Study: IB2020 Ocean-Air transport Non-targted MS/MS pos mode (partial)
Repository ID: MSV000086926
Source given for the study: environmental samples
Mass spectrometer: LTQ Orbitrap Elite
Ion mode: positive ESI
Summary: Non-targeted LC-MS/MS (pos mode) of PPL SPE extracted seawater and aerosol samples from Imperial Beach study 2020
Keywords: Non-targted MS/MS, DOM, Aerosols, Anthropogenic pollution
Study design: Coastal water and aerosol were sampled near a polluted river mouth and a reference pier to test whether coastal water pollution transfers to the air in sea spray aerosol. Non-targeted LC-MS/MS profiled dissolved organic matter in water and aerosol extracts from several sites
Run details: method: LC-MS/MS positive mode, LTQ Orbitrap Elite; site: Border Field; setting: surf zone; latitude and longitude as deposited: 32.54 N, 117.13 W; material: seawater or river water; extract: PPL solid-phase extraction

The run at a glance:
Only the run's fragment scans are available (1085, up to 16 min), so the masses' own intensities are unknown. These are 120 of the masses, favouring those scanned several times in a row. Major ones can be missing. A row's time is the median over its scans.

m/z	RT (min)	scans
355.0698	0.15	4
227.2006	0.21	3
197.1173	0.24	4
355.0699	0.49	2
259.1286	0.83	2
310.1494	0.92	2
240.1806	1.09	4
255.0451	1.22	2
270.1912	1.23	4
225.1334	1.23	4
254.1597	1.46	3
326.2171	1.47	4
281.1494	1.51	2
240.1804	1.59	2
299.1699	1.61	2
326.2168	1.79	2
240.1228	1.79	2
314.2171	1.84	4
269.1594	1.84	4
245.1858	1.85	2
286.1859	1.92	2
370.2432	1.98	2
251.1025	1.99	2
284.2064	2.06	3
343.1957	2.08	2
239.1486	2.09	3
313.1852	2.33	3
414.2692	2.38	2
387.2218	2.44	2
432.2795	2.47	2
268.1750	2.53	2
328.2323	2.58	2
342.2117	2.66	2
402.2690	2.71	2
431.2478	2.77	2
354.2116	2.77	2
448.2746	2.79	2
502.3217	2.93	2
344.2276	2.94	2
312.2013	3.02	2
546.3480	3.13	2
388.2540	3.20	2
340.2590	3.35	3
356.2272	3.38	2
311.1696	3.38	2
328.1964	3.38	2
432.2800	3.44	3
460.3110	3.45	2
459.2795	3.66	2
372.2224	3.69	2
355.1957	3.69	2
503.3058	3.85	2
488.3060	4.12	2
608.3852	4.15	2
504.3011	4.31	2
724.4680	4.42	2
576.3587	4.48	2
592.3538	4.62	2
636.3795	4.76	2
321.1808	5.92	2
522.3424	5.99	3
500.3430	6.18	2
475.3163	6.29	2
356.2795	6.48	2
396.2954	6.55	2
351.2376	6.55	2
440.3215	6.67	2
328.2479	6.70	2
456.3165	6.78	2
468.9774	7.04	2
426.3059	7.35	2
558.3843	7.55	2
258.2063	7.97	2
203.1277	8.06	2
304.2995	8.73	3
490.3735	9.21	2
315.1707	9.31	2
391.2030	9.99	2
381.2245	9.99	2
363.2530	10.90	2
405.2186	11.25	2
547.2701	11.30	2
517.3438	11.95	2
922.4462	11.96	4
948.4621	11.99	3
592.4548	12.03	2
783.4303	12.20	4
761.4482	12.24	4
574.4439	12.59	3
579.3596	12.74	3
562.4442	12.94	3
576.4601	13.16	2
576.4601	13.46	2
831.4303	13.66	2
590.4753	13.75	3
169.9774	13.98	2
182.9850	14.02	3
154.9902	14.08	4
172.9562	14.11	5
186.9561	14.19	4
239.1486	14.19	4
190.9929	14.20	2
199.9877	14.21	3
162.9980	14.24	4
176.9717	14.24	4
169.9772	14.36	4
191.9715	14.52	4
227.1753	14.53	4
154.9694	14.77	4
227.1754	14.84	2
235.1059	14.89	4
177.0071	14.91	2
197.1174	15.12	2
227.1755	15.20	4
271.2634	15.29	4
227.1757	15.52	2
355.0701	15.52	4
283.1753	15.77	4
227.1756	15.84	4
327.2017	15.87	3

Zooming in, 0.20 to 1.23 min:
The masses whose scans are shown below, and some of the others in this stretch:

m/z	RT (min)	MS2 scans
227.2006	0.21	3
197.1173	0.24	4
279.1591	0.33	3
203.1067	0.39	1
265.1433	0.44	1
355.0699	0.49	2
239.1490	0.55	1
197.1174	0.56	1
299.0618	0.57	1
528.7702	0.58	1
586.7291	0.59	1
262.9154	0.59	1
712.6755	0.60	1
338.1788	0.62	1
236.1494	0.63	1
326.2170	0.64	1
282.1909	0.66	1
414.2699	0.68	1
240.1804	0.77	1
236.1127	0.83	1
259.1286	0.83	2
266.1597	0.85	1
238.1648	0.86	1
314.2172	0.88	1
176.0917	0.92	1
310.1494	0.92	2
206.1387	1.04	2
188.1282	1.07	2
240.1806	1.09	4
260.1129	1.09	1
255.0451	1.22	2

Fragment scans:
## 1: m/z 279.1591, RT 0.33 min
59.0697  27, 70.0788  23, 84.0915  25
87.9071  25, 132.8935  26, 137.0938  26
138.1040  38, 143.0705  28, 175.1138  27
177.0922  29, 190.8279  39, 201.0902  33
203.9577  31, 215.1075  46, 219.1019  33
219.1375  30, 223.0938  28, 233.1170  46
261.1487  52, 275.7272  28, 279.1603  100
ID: Tentative composition C16H23O4+.

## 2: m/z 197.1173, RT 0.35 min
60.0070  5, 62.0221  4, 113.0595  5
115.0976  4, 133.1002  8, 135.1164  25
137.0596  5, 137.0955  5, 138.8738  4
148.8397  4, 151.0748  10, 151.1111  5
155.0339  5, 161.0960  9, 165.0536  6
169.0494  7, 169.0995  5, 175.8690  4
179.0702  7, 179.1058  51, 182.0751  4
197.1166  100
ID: Tentatively Loliolide, CC1(C)CC(O)CC2(C)OC(=O)C=C12 (C11H16O3, [M+H]+).
Peak assignments: 197.1166 precursor; 179.1058 C11H15O2+ (loss of H2O); 161.0960 C11H13O+ (loss of 2 H2O); 151.1111 C10H15O+ (loss of CH2O2); 151.0748 C9H11O2+ (loss of C2H6O); 137.0955 C9H13O+ (loss of C2H4O2); 137.0596 C8H9O2+ (loss of C3H8O); 135.1164 C10H15+ (loss of CH2O3); 133.1002 C10H13+ (loss of CH2O2 + H2O); 113.0595 C6H9O2+ (loss of C5H8O)
Ranked candidates for C11H16O3 [M+H]+: Loliolide, CC1(C)CC(O)CC2(C)OC(=O)C=C12: 58%; not listed: 42%

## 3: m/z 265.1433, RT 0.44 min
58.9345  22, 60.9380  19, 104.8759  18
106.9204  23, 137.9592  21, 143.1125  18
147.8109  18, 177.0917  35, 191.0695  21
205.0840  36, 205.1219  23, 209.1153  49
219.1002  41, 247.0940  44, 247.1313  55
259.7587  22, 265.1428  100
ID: Composition C15H21O4+; not identified further.

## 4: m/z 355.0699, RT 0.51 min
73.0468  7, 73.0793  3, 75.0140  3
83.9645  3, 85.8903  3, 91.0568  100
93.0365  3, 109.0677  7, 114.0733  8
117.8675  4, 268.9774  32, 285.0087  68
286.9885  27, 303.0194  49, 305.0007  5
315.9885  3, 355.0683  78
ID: Reads as siloxane background ion. A better scan would help confirm this.

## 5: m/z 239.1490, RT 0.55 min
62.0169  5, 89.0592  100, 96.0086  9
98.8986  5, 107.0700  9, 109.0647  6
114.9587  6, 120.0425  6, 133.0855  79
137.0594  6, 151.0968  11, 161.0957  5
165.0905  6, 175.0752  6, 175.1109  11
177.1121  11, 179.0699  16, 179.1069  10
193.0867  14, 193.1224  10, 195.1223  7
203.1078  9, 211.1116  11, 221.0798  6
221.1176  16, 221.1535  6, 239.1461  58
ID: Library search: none. Tentative formulas, best first: C10H23O6+ 0.47. By mass alone: 151.0968 C7H11N4+, 133.0855 C6H13O3+, 107.0700 C4H11O3+, 89.0592 C4H9O2+.

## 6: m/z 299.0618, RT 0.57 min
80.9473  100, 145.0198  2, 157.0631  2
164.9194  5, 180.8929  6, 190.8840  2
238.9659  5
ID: Reads as inorganic or metal-containing ion.

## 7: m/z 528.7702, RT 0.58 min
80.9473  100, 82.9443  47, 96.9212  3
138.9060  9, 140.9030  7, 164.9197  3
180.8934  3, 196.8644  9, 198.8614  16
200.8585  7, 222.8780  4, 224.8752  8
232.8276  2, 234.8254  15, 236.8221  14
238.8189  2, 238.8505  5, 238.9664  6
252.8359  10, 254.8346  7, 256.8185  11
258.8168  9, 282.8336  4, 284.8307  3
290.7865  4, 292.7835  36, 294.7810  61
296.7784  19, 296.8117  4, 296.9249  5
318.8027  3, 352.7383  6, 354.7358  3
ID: Reads as inorganic or metal-containing ion.

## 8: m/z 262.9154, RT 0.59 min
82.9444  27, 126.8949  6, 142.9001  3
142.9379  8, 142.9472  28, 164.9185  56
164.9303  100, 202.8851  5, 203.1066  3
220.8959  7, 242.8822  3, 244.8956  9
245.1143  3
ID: Reads as inorganic or metal-containing ion.

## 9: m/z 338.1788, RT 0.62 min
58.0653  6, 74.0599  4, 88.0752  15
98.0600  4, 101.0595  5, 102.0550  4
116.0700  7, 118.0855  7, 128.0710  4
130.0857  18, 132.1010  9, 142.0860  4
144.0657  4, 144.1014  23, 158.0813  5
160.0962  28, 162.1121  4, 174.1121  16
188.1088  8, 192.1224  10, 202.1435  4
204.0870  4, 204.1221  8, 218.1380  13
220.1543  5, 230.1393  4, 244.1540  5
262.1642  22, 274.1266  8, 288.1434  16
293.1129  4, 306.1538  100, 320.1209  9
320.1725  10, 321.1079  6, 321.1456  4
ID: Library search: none. No formula scored well. By mass alone: 174.1121 C8H16NO3+, 160.0962 C7H14NO3+, 144.1014 C7H14NO2+, 132.1010 C6H14NO2+, 130.0857 C6H12NO2+, 118.0855 C5H12NO2+, 116.0700 C5H10NO2+, 101.0595 C5H9O2+, 88.0752 C4H10NO+, 58.0653 C3H8N+.

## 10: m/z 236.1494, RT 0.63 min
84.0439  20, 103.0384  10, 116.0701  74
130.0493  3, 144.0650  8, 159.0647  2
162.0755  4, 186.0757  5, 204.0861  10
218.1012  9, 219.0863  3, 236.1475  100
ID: Tentative composition C10H22NO5+.
Peak assignments: 236.1475 precursor; 162.0755 C6H12NO4+ (loss of C4H10O); 116.0701 C5H10NO2+; 103.0384 C4H7O3+; 84.0439 C4H6NO+

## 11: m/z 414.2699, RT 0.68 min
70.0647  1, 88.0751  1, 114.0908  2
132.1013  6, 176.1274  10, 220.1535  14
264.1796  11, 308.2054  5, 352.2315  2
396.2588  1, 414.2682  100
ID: C18H40NO9+; most likely C18H39NO9 as [M+H]+. No structure assigned.
Peak assignments: 414.2682 precursor; 352.2315 C16H34NO7+ (loss of C2H6O2); 308.2054 C14H30NO6+; 264.1796 C12H26NO5+; 220.1535 C10H22NO4+; 176.1274 C8H18NO3+; 132.1013 C6H14NO2+; 114.0908 C6H12NO+; 88.0751 C4H10NO+
Ranked candidates for C18H39NO9 [M+H]+: OCCOCCOCCNCCOCCOCCOCCOCCOCCO: 19%; OCCOCCOCCN(CCOCCOCCO)CCOCCOCCO: 11%; OCCOCCOCCOCCOCCN(CCOCCO)CCOCCO (in silico): 3%; not listed: 67%

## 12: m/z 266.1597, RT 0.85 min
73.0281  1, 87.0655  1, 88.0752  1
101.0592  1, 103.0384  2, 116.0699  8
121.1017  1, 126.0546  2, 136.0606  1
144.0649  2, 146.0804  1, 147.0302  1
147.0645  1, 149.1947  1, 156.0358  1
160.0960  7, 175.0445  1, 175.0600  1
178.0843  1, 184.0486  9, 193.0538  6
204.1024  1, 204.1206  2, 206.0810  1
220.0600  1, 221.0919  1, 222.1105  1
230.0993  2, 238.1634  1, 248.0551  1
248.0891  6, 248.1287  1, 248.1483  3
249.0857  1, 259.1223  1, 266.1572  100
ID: Tentative composition C11H24NO6+. The call may need more than this one scan.

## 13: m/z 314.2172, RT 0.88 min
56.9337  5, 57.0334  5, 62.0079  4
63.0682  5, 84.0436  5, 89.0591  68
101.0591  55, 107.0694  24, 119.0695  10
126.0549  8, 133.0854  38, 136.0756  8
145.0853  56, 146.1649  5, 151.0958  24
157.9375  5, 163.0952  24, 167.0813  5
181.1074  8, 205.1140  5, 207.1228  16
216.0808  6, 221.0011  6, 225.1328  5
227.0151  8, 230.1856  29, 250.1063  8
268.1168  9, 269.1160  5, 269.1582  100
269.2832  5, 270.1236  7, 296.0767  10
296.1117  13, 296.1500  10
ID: C13H32NO7+; most likely C13H28O7 as [M+NH4]+. No structure assigned.
Peak assignments: 269.1582 C11H25O7+ (loss of C2H7N); 225.1328 C9H21O6+ (loss of C4H11NO); 163.0952 C7H15O4+; 151.0958 C6H15O4+; 145.0853 C7H13O3+; 133.0854 C6H13O3+; 119.0695 C5H11O3+; 107.0694 C4H11O3+; 101.0591 C5H9O2+; 89.0591 C4H9O2+; 57.0334 C3H5O+

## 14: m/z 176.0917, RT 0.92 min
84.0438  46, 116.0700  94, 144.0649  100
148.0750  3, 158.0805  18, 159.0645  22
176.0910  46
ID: Tentatively dimethyl 2-aminopentanedioate, COC(=O)CCC(N)C(=O)OC (C7H13NO4, [M+H]+).
Peak assignments: 176.0910 precursor; 159.0645 C7H11O4+ (loss of NH3); 158.0805 C7H12NO3+ (loss of H2O); 144.0649 C6H10NO3+ (loss of CH4O); 116.0700 C5H10NO2+ (loss of C2H4O2); 84.0438 C4H6NO+ (loss of C3H8O3)
Ranked candidates for C7H13NO4 [M+H]+: dimethyl 2-aminopentanedioate, COC(=O)CCC(N)C(=O)OC: 69%; not listed: 31%

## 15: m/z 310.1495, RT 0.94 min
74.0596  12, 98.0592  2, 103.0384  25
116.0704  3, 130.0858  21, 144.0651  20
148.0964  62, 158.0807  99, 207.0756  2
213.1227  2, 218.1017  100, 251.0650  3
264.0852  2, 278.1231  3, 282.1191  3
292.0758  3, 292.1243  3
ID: C12H24NO8+; most likely C12H23NO8 as [M+H]+. No structure assigned.
Peak assignments: 218.1017 C9H16NO5+ (loss of C3H8O3); 158.0807 C7H12NO3+; 148.0964 C6H14NO3+; 144.0651 C6H10NO3+; 130.0858 C6H12NO2+; 103.0384 C4H7O3+; 74.0596 C3H8NO+
Ranked candidates for C12H23NO8 [M+H]+: COC1OC(CC2(CO)NCC(O)C2O)C(O)C(O)C1O: 7%; COC1OC(CN2CC(O)C(O)C2CO)C(O)C(O)C1O: 5%; not listed: 88%

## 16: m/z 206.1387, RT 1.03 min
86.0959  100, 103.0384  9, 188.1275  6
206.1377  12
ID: Composition C9H20NO4+; not identified further.
Peak assignments: 206.1377 precursor; 188.1275 C9H18NO3+ (loss of H2O); 103.0384 C4H7O3+; 86.0959 C5H12N+

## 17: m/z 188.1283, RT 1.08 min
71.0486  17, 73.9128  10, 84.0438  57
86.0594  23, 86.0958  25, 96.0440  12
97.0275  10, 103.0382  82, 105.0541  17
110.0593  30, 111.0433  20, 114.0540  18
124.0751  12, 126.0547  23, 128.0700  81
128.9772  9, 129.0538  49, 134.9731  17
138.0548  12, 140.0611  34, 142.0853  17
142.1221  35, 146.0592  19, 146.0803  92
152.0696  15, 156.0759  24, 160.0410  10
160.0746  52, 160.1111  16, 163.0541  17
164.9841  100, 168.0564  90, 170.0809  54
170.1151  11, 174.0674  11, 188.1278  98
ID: Tentative composition C9H18NO3+.
Peak assignments: 188.1278 precursor; 146.0803 C6H12NO3+ (loss of C3H6); 142.1221 C8H16NO+ (loss of CH2O2); 142.0853 C7H12NO2+ (loss of C2H6O); 129.0538 C6H9O3+ (loss of C3H9N); 128.0700 C6H10NO2+ (loss of C3H8O); 126.0547 C6H8NO2+; 124.0751 C7H10NO+; 114.0540 C5H8NO2+ (loss of C4H10O); 111.0433 C6H7O2+; 110.0593 C6H8NO+; 105.0541 C4H9O3+ (loss of C5H9N); 103.0382 C4H7O3+ (loss of C5H11N); 97.0275 C5H5O2+; 96.0440 C5H6NO+; 86.0958 C5H12N+; 86.0594 C4H8NO+; 84.0438 C4H6NO+; 71.0486 C4H7O+

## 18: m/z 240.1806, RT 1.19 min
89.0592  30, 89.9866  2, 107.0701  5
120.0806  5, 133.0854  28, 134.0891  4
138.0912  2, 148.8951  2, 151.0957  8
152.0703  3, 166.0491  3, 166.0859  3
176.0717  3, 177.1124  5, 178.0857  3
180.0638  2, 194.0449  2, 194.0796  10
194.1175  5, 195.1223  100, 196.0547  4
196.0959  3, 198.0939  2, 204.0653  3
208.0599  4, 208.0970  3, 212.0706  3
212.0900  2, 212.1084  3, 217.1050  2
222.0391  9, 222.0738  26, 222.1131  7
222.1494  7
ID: Tentatively 3,6,9,12-Tetraoxatetradecan-1-ol, CCOCCOCCOCCOCCO (C10H22O5, [M+NH4]+).
Peak assignments: 195.1223 C8H19O5+ (loss of C2H7N); 151.0957 C6H15O4+ (loss of C4H11NO); 107.0701 C4H11O3+; 89.0592 C4H9O2+
Ranked candidates for C10H22O5 [M+NH4]+: 3,6,9,12-Tetraoxatetradecan-1-ol, CCOCCOCCOCCOCCO: 61%; not listed: 39%

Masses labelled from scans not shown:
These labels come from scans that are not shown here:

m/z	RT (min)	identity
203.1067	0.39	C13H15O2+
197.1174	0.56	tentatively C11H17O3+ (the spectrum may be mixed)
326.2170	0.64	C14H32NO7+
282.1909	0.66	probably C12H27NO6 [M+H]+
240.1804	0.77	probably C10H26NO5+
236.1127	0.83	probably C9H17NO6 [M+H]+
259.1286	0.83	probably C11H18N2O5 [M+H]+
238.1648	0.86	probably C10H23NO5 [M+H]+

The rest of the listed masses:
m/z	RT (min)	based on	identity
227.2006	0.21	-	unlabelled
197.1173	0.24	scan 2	tentatively Loliolide, C11H16O3 [M+H]+
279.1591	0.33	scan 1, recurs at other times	tentatively C16H23O4+ (perhaps background, or a peak's tail)
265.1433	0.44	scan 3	probably C15H21O4+
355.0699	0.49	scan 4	probably a siloxane background ion
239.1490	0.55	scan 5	unlabelled
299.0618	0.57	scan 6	probably an inorganic or metal-containing ion
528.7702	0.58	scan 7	probably an inorganic or metal-containing ion
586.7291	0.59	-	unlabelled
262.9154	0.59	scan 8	probably an inorganic or metal-containing ion
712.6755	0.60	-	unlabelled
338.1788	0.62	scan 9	unlabelled
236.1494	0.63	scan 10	tentatively C10H22NO5+
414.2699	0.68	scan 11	probably C18H39NO9 [M+H]+
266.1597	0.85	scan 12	tentatively C11H24NO6+
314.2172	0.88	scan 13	probably C13H28O7 [M+NH4]+
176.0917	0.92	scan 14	tentatively dimethyl 2-aminopentanedioate, C7H13NO4 [M+H]+
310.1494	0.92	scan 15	probably C12H23NO8 [M+H]+
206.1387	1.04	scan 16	C9H20NO4+
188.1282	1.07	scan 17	tentatively C9H18NO3+
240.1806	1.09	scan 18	tentatively 3,6,9,12-Tetraoxatetradecan-1-ol, C10H22O5 [M+NH4]+, usually a lab contaminant
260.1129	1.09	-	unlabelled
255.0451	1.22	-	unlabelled